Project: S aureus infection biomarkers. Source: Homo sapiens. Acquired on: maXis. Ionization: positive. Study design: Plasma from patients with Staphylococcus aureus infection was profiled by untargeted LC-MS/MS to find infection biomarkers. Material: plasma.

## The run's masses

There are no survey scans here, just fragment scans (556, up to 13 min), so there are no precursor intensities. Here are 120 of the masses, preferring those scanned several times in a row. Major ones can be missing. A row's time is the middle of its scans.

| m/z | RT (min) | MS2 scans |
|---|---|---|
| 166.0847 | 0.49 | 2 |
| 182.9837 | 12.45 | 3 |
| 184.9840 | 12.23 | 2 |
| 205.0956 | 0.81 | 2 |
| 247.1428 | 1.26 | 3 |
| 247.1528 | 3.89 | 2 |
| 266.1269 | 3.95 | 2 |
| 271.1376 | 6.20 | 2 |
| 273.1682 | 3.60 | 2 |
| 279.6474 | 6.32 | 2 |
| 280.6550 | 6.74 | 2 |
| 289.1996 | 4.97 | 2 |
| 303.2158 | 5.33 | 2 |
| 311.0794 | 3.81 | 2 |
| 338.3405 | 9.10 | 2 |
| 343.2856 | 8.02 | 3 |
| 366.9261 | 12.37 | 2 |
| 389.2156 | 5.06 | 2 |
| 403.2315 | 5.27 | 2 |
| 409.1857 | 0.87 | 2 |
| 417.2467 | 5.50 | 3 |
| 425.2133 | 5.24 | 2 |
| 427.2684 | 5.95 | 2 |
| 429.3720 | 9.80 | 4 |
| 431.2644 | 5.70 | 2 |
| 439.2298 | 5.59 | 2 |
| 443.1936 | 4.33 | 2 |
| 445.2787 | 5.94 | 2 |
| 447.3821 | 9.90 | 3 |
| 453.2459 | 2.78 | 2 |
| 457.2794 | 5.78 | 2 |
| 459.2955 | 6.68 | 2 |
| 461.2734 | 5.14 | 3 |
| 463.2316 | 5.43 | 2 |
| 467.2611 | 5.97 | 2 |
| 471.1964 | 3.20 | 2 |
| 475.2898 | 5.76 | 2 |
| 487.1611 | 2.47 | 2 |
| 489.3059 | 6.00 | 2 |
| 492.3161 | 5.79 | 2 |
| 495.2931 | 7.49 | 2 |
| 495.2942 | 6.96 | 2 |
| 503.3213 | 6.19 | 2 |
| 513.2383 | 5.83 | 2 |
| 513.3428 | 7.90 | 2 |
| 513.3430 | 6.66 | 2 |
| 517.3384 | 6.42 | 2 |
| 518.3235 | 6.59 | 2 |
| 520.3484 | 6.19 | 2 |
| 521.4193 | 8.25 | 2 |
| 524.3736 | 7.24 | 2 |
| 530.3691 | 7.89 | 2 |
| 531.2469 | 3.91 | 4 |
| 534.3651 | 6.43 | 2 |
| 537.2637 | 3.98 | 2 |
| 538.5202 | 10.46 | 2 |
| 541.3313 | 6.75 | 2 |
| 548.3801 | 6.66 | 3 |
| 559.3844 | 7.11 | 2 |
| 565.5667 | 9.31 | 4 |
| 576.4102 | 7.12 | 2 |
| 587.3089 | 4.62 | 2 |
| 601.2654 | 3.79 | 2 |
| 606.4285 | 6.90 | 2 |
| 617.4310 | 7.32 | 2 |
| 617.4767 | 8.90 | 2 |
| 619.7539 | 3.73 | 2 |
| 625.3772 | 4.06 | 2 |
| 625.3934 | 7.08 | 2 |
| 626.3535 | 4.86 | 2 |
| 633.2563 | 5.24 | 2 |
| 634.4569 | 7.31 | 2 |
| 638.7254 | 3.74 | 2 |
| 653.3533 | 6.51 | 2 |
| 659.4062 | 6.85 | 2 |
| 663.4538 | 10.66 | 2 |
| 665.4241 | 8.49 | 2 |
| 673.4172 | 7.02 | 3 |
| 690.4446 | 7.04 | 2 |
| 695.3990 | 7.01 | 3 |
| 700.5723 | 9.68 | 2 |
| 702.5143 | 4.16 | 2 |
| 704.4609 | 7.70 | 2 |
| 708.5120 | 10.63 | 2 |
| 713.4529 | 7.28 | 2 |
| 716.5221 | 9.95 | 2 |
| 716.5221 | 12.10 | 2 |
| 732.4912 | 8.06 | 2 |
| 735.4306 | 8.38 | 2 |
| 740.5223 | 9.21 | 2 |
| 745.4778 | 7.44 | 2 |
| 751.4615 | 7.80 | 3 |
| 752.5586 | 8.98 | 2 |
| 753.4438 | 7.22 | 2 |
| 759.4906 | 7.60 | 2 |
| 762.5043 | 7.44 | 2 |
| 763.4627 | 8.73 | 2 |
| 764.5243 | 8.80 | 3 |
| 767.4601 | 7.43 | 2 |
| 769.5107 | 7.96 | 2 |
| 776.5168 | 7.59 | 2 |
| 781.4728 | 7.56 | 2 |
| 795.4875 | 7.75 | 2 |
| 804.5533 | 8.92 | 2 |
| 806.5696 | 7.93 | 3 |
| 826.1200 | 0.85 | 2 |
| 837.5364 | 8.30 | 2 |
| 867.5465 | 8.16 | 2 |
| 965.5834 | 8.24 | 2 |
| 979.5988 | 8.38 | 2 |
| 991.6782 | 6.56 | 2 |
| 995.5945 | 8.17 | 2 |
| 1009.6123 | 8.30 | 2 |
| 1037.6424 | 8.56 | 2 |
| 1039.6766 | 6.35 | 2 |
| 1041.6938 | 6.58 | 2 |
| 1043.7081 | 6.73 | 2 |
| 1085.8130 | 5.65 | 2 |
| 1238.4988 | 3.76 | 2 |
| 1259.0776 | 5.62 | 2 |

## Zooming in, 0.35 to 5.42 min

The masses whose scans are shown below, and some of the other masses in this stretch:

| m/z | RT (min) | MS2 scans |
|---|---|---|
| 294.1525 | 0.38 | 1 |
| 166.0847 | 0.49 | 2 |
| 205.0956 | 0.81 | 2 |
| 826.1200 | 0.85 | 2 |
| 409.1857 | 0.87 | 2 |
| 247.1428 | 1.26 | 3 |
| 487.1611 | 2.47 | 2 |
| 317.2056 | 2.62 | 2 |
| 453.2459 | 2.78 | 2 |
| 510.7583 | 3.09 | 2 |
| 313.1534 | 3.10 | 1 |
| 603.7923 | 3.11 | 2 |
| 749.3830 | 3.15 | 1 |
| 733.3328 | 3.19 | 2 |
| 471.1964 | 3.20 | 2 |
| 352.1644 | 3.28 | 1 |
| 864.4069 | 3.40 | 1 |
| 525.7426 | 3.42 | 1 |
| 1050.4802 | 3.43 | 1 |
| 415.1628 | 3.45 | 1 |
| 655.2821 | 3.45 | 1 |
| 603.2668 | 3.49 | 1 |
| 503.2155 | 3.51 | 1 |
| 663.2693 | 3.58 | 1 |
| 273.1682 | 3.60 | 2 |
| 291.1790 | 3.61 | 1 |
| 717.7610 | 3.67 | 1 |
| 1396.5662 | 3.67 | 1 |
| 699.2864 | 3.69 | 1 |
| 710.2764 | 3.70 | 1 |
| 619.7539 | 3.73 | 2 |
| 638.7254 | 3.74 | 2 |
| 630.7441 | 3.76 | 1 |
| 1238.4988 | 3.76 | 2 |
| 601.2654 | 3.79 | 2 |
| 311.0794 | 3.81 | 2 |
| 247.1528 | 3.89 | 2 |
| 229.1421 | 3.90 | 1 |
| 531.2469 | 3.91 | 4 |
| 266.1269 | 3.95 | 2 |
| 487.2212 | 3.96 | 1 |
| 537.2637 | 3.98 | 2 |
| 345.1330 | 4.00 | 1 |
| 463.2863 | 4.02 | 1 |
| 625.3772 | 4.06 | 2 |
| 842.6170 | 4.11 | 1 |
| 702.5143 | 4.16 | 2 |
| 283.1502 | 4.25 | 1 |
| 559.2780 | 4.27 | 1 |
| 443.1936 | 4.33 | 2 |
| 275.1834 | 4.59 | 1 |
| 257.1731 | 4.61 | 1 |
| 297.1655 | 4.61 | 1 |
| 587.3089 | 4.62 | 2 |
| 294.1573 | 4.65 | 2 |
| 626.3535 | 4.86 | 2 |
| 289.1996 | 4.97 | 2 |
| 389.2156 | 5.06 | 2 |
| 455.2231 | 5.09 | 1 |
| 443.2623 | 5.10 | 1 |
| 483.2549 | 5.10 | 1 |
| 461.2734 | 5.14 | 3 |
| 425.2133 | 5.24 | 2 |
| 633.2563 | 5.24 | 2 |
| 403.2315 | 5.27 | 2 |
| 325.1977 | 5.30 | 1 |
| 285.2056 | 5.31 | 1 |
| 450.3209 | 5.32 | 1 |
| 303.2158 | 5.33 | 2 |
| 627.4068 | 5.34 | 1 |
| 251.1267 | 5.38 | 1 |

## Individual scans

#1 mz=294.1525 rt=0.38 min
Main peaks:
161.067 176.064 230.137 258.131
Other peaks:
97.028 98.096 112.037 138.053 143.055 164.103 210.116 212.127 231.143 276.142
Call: Peaks explained: 258.131 C12H20NO5+, 230.137 C11H20NO4+. C12H24NO7+; most likely C12H23NO7 as [M+H]+. No structure assigned. Confidence 0.96. Class: Carboxylic acids and derivatives.

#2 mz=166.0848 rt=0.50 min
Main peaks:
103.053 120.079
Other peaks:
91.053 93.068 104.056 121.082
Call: Assigned ions: 120.079 C8H10N+, 103.053 C8H7+, 93.068 C7H9+, 91.053 C7H7+. [M+H]+ of C9H11NO2; best candidate, uncertain: Phenylalanine, NC(Cc1ccccc1)C(=O)O. Confidence 0.68.
Candidates for C9H11NO2 [M+H]+, with the chance of each: Phenylalanine, NC(Cc1ccccc1)C(=O)O 68%; something else 32%

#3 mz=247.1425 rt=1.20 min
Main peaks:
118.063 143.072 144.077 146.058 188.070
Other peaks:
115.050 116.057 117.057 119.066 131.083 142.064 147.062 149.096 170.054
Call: Assigned product ions: 146.058 C9H8NO+, 118.063 C8H8N+. The ion is C14H19N2O2+. Confidence 1.00. Class: Carboxylic acids and derivatives.

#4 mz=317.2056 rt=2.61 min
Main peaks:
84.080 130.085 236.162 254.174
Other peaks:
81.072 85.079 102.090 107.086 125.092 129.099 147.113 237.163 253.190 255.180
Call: Assigned ions: 254.174 C14H24NO3+, 130.085 C6H12NO2+, 84.080 C5H10N+. C15H29N2O5+; most likely C15H28N2O5 as [M+H]+. No structure assigned. Confidence 0.93. Class: Carboxylic acids and derivatives.
Candidates for C15H28N2O5 [M+H]+, with the chance of each: 9-[[(1S)-5-amino-1-carboxypentyl]amino]-9-oxononanoic acid, NCCCCC(NC(=O)CCCCCCCC(=O)O)C(=O)O (in silico) 17%; 9-[[(5S)-5-amino-5-carboxypentyl]amino]-9-oxononanoic acid, NC(CCCCNC(=O)CCCCCCCC(=O)O)C(=O)O 11%; something else 72%

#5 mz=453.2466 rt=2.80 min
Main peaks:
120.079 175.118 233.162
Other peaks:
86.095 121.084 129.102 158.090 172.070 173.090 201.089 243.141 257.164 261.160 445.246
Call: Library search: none. No confident formula. By mass alone: 86.095 C5H12N+.

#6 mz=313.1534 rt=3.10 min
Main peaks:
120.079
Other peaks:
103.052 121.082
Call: Phe-Phe, NC(Cc1ccccc1)C(=O)NC(Cc1ccccc1)C(=O)O or a close isomer (C18H20N2O3, [M+H]+). Confidence 0.91. Class: Carboxylic acids and derivatives.

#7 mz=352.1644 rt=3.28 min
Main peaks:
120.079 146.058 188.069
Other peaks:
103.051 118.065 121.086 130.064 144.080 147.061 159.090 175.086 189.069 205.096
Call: Assigned product ions: 188.069 C11H10NO2+, 146.058 C9H8NO+, 120.079 C8H10N+. [M+H]+ of C20H21N3O3. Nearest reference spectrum H-phe-trp-oh, NC(Cc1ccccc1)C(=O)NC(Cc1c[nH]c2ccccc12)C(=O)O; the fit is partial, so an isomer is as likely. Belongs to Organic acids and derivatives > Carboxylic acids and derivatives.

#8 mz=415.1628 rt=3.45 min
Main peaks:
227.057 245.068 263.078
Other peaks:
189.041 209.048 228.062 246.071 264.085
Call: Ion formula probably C19H27O10+. A better scan would help confirm this.

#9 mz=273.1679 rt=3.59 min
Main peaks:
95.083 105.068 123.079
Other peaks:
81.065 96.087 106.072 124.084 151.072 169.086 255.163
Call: Ion formula probably C14H25O5+. Confidence 0.62.

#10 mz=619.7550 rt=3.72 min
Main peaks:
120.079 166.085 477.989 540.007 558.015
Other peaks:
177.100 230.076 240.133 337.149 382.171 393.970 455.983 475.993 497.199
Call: Likely inorganic or metal-containing ion. A better scan would help confirm this. Confidence 0.70.

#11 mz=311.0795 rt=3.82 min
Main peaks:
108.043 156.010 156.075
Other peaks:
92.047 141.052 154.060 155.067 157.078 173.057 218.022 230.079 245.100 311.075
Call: Assigned product ions: 156.075 C6H10N3O2+, 156.010 C6H6NO2S+, 108.043 C6H6NO+. Likely Sulfadimethoxine, COc1cc(NS(=O)(=O)c2ccc(N)cc2)nc(OC)n1 (C12H14N4O4S, [M+H]+). Confidence 0.78. Class: Benzene and substituted derivatives.
Candidates for C12H14N4O4S [M+H]+, with the chance of each: Sulfadimethoxine, COc1cc(NS(=O)(=O)c2ccc(N)cc2)nc(OC)n1 78%; sulphamoprine, COc1cc(OC)nc(NS(=O)(=O)c2ccc(N)cc2)n1 9%; Sulfadoxine, COc1ncnc(NS(=O)(=O)c2ccc(N)cc2)c1OC 5%; something else 8%

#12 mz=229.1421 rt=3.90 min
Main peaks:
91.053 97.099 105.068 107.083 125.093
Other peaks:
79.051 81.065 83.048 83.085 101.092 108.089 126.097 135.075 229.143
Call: The ion is C12H21O4+. This ion alone may not settle the call. Confidence 0.96.

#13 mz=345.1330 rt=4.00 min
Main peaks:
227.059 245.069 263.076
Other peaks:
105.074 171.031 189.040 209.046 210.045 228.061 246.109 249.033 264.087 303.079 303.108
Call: Ion formula probably C17H22NaO6+. This ion alone may not settle the call. Much of the strong signal is not assigned to this ion.

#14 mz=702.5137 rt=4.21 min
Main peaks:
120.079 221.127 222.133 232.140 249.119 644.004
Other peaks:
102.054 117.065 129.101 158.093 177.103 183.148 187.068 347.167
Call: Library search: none. No confident formula. By mass alone: 102.054 C4H8NO2+.

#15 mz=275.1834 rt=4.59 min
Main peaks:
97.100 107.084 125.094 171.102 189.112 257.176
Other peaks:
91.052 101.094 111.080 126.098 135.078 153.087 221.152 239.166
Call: Assigned ions: 125.094 C8H13O+, 97.100 C7H13+. C14H27O5+; most likely C14H26O5 as [M+H]+. No structure assigned. Confidence 0.95.

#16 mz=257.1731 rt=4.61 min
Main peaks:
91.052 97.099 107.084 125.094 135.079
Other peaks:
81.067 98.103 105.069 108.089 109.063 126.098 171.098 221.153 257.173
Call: Appears at about the same time as scan 15, and the two masses fit one molecule, C14H26O5, as [M+H]+ there and [M+H-H2O]+ here. So this ion is probably C14H25O4+.

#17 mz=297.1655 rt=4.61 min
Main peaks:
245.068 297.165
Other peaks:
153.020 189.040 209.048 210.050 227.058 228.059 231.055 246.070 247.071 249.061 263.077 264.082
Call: Elutes with scan 15, and together they fit one molecule, C14H26O5, as [M+H]+ there and [M+Na]+ here. The ion is then C14H26NaO5+.

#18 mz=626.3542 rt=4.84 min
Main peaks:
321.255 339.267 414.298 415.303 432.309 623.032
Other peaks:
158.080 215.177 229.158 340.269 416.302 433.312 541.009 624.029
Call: Assigned product ions: 414.298 C26H40NO3+, 339.267 C24H35O+. C32H52NO11+; most likely C32H51NO11 as [M+H]+. No structure assigned. Confidence 0.95. Class: Steroids and steroid derivatives.
Candidates for C32H51NO11 [M+H]+, with the chance of each: Glycochenodeoxycholic acid 3-glucuronide, CC(CCC(=O)NCC(=O)O)C1CCC2C3C(O)CC4CC(OC5OC(C(=O)O)C(O)C(O)C5O)CCC4(C)C3CCC12C 23%; CC(CCC(=O)NCC(=O)O)C1CCC2C3CCC4CC(OC5OC(C(=O)O)C(O)C(O)C5O)CCC4(C)C3CC(O)C12C (in silico) 8%; something else 69%

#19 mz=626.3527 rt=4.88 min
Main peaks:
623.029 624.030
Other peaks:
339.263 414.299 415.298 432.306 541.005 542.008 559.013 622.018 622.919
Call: Fragments: 432.306 C26H42NO4+, 414.299 C26H40NO3+, 339.263 C24H35O+. C32H52NO11+; most likely C32H51NO11 as [M+H]+. No structure assigned. Much of the strong signal is not assigned to this ion.

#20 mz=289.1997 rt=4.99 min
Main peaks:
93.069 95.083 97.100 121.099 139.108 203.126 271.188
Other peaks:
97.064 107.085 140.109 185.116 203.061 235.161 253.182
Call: [M+H]+ of C15H28O5; best candidate, uncertain: neopentyl glycol sebacate, CC(C)(CO)COC(=O)CCCCCCCCC(=O)O. Confidence 0.56.
Candidates for C15H28O5 [M+H]+, with the chance of each: neopentyl glycol sebacate, CC(C)(CO)COC(=O)CCCCCCCCC(=O)O 56%; something else 44%

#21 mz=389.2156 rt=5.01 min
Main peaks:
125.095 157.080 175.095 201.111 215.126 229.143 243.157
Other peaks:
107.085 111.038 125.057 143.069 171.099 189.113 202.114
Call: C19H33O8+; most likely C19H32O8 as [M+H]+. No structure assigned. Confidence 0.89. Class: Fatty Acyls. A better scan would help confirm this.
Candidates for C19H32O8 [M+H]+, with the chance of each: CC(C)(COC(=O)CCCCCCCC(=O)O)COC(=O)CCCC(=O)O (in silico) 15%; something else 85%

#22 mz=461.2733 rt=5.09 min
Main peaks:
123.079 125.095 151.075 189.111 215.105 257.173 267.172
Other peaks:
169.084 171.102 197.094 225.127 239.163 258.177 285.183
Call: C23H41O9+; most likely C23H40O9 as [M+H]+. No structure assigned. A better scan would help confirm this. Confidence 0.86.

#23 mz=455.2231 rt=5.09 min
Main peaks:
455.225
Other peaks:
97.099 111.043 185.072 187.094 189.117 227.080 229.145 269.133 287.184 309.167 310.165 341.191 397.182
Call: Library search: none. No confident formula. Losses from the precursor: C6H10O4 to 309.167. By mass alone: 97.099 C7H13+.

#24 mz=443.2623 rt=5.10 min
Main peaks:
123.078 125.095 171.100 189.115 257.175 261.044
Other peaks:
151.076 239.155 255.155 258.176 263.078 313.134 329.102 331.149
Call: Ion formula probably C23H39O8+. A better scan would help confirm this. Confidence 0.89.

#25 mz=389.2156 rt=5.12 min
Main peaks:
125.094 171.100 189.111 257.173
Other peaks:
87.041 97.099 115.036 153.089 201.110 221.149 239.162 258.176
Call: Fragment formulas: 257.173 C14H25O4+, 201.110 C10H17O4+, 189.111 C9H17O4+, 171.100 C9H15O3+, 125.094 C8H13O+, 97.099 C7H13+. C19H33O8+; most likely C19H32O8 as [M+H]+. No structure assigned. Confidence 0.95. Class: Fatty Acyls.
Candidates for C19H32O8 [M+H]+, with the chance of each: CC(C)(COC(=O)CCCCCCCC(=O)O)COC(=O)CCCC(=O)O (in silico) 17%; something else 83%

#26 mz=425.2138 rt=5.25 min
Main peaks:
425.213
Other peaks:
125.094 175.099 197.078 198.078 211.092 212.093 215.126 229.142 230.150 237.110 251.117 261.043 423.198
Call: C20H34NaO8+; most likely C20H34O8 as [M+Na]+. No structure assigned. This ion alone may not settle the call. Confidence 0.92.

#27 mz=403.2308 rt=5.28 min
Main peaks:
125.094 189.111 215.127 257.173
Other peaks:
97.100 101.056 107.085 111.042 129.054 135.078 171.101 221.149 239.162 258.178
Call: Appears at about the same time as scan 26, and the two masses fit one molecule, C20H34O8, as [M+Na]+ there and [M+H]+ here. The ion is then C20H35O8+.
Candidates for C20H34O8 [M+H]+, with the chance of each: CC(C)(COC(=O)CCCCCCCC(=O)O)COC(=O)CCCCC(=O)O (in silico) 18%; something else 82%

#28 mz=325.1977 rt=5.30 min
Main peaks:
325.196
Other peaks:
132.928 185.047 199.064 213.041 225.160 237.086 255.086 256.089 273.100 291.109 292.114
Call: The ion is C16H30NaO5+. This ion alone may not settle the call.

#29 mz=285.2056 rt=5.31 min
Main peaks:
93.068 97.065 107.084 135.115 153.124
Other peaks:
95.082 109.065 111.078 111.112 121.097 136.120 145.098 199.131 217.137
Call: Assigned product ions: 135.115 C10H15+, 107.084 C8H11+, 97.065 C6H9O+, 93.068 C7H9+. C16H29O4+; most likely C16H28O4 as [M+H]+. No structure assigned. Confidence 0.79.

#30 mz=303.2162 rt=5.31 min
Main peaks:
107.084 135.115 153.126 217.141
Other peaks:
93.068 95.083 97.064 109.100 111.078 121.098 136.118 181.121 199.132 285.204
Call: Assigned product ions: 153.126 C10H17O+, 135.115 C10H15+. C16H31O5+; most likely C16H30O5 as [M+H]+. No structure assigned. Confidence 0.98. Class: Hydroxy acids and derivatives.
Candidates for C16H30O5 [M+H]+, with the chance of each: CC(C)(CO)COC(=O)CCCCCCCCCC(=O)O (in silico) 17%; something else 83%

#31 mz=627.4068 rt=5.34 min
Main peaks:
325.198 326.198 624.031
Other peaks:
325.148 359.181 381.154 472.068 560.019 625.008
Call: Comes out with scan 30, and together they fit one molecule, C16H30O5, as [M+H]+ there and [2M+Na]+ here. So this ion is probably C32H60NaO10+.

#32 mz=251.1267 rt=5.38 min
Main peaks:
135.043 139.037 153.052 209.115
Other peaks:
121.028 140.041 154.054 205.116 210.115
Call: Assigned product ions: 209.115 C12H17O3+, 153.052 C8H9O3+, 135.043 C8H7O2+. C14H19O4+; most likely C14H18O4 as [M+H]+. No structure assigned. Confidence 0.79.

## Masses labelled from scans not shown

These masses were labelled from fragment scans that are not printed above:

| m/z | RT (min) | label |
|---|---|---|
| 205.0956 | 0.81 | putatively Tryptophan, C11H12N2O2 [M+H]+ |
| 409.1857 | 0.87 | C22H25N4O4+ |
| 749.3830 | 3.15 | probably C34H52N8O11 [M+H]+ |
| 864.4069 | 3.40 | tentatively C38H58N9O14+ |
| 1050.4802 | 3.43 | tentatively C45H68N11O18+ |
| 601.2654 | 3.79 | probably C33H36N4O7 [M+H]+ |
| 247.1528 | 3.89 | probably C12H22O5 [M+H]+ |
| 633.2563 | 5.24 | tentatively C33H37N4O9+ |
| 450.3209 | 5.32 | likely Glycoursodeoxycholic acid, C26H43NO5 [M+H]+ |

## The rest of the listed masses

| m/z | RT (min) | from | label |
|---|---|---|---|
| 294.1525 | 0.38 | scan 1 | probably C12H23NO7 [M+H]+ |
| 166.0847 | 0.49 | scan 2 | tentatively Phenylalanine, C9H11NO2 [M+H]+ |
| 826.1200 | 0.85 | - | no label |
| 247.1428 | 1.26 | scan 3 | C14H19N2O2+ |
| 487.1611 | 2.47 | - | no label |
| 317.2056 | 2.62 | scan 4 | probably C15H28N2O5 [M+H]+ |
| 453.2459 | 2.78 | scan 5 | no label |
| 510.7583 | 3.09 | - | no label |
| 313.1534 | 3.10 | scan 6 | Phe-Phe or an isomer, C18H20N2O3 [M+H]+ |
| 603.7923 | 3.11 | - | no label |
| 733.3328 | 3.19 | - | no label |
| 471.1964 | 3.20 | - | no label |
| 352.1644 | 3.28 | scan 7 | tentatively H-phe-trp-oh or an isomer, C20H21N3O3 [M+H]+ |
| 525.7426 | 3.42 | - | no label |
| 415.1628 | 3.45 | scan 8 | tentatively C19H27O10+ |
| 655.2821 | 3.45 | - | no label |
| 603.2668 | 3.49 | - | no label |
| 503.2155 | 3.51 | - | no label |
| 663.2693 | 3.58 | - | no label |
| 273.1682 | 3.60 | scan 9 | tentatively C14H25O5+ |
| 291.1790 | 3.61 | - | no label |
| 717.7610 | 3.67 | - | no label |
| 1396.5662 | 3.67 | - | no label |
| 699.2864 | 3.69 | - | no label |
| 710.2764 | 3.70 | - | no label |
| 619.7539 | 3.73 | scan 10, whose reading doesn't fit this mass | no label |
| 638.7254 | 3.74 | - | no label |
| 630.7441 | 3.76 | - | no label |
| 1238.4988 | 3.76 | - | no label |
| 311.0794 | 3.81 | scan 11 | likely Sulfadimethoxine, C12H14N4O4S [M+H]+, often an added standard |
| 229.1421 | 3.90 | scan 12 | probably C12H21O4+ |
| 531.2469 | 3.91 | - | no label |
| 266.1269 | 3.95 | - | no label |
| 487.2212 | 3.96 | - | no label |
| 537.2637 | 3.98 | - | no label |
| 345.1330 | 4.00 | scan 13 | tentatively C17H22NaO6+ (the spectrum may be mixed) |
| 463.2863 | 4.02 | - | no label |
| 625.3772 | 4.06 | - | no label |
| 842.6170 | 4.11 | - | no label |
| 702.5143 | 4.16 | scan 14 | no label |
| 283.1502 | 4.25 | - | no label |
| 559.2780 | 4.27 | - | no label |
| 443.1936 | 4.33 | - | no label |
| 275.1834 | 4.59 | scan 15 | probably C14H26O5 [M+H]+ |
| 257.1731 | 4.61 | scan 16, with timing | probably [M+H-H2O]+ of the molecule that gives 275.1834 (C14H26O5) |
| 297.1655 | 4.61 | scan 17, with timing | probably [M+Na]+ of the molecule that gives 275.1834 (C14H26O5) |
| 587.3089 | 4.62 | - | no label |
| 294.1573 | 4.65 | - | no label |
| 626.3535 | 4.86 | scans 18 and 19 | probably C32H51NO11 [M+H]+ |
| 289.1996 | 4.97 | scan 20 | tentatively neopentyl glycol sebacate, C15H28O5 [M+H]+, usually a lab contaminant |
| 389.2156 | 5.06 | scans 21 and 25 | probably C19H32O8 [M+H]+ |
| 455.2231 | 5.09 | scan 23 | no label |
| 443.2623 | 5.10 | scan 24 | tentatively C23H39O8+ |
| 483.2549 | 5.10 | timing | probably [M+Na]+ of the molecule that gives 461.2734 (C23H40O9) |
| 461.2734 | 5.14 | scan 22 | probably C23H40O9 [M+H]+ |
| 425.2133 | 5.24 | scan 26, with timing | probably [M+Na]+ of the molecule that gives 403.2315 (C20H34O8) |
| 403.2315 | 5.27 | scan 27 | probably C20H34O8 [M+H]+ |
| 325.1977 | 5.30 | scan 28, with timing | probably [M+Na]+ of the molecule that gives 303.2158 (C16H30O5) |
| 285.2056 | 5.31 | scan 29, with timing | probably [M+H-H2O]+ of the molecule that gives 303.2158 (C16H30O5) |
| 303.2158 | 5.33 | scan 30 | probably C16H30O5 [M+H]+ |
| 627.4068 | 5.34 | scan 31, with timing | probably [2M+Na]+ of the molecule that gives 303.2158 (C16H30O5) |
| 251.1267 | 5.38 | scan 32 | probably C14H18O4 [M+H]+ |

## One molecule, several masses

- At 4.59 min, 3 masses probably come from one molecule, C14H26O5: 275.1834 [M+H]+, 297.1655 [M+Na]+ and 257.1731 [M+H-H2O]+.
- At 5.14 min, 2 masses probably come from one molecule, C23H40O9: 461.2734 [M+H]+ and 483.2549 [M+Na]+.
- At 5.27 min, 2 masses probably come from one molecule, C20H34O8: 403.2315 [M+H]+ and 425.2133 [M+Na]+.
- At 5.33 min, 4 masses probably come from one molecule, C16H30O5: 303.2158 [M+H]+, 325.1977 [M+Na]+, 285.2056 [M+H-H2O]+ and 627.4068 [2M+Na]+.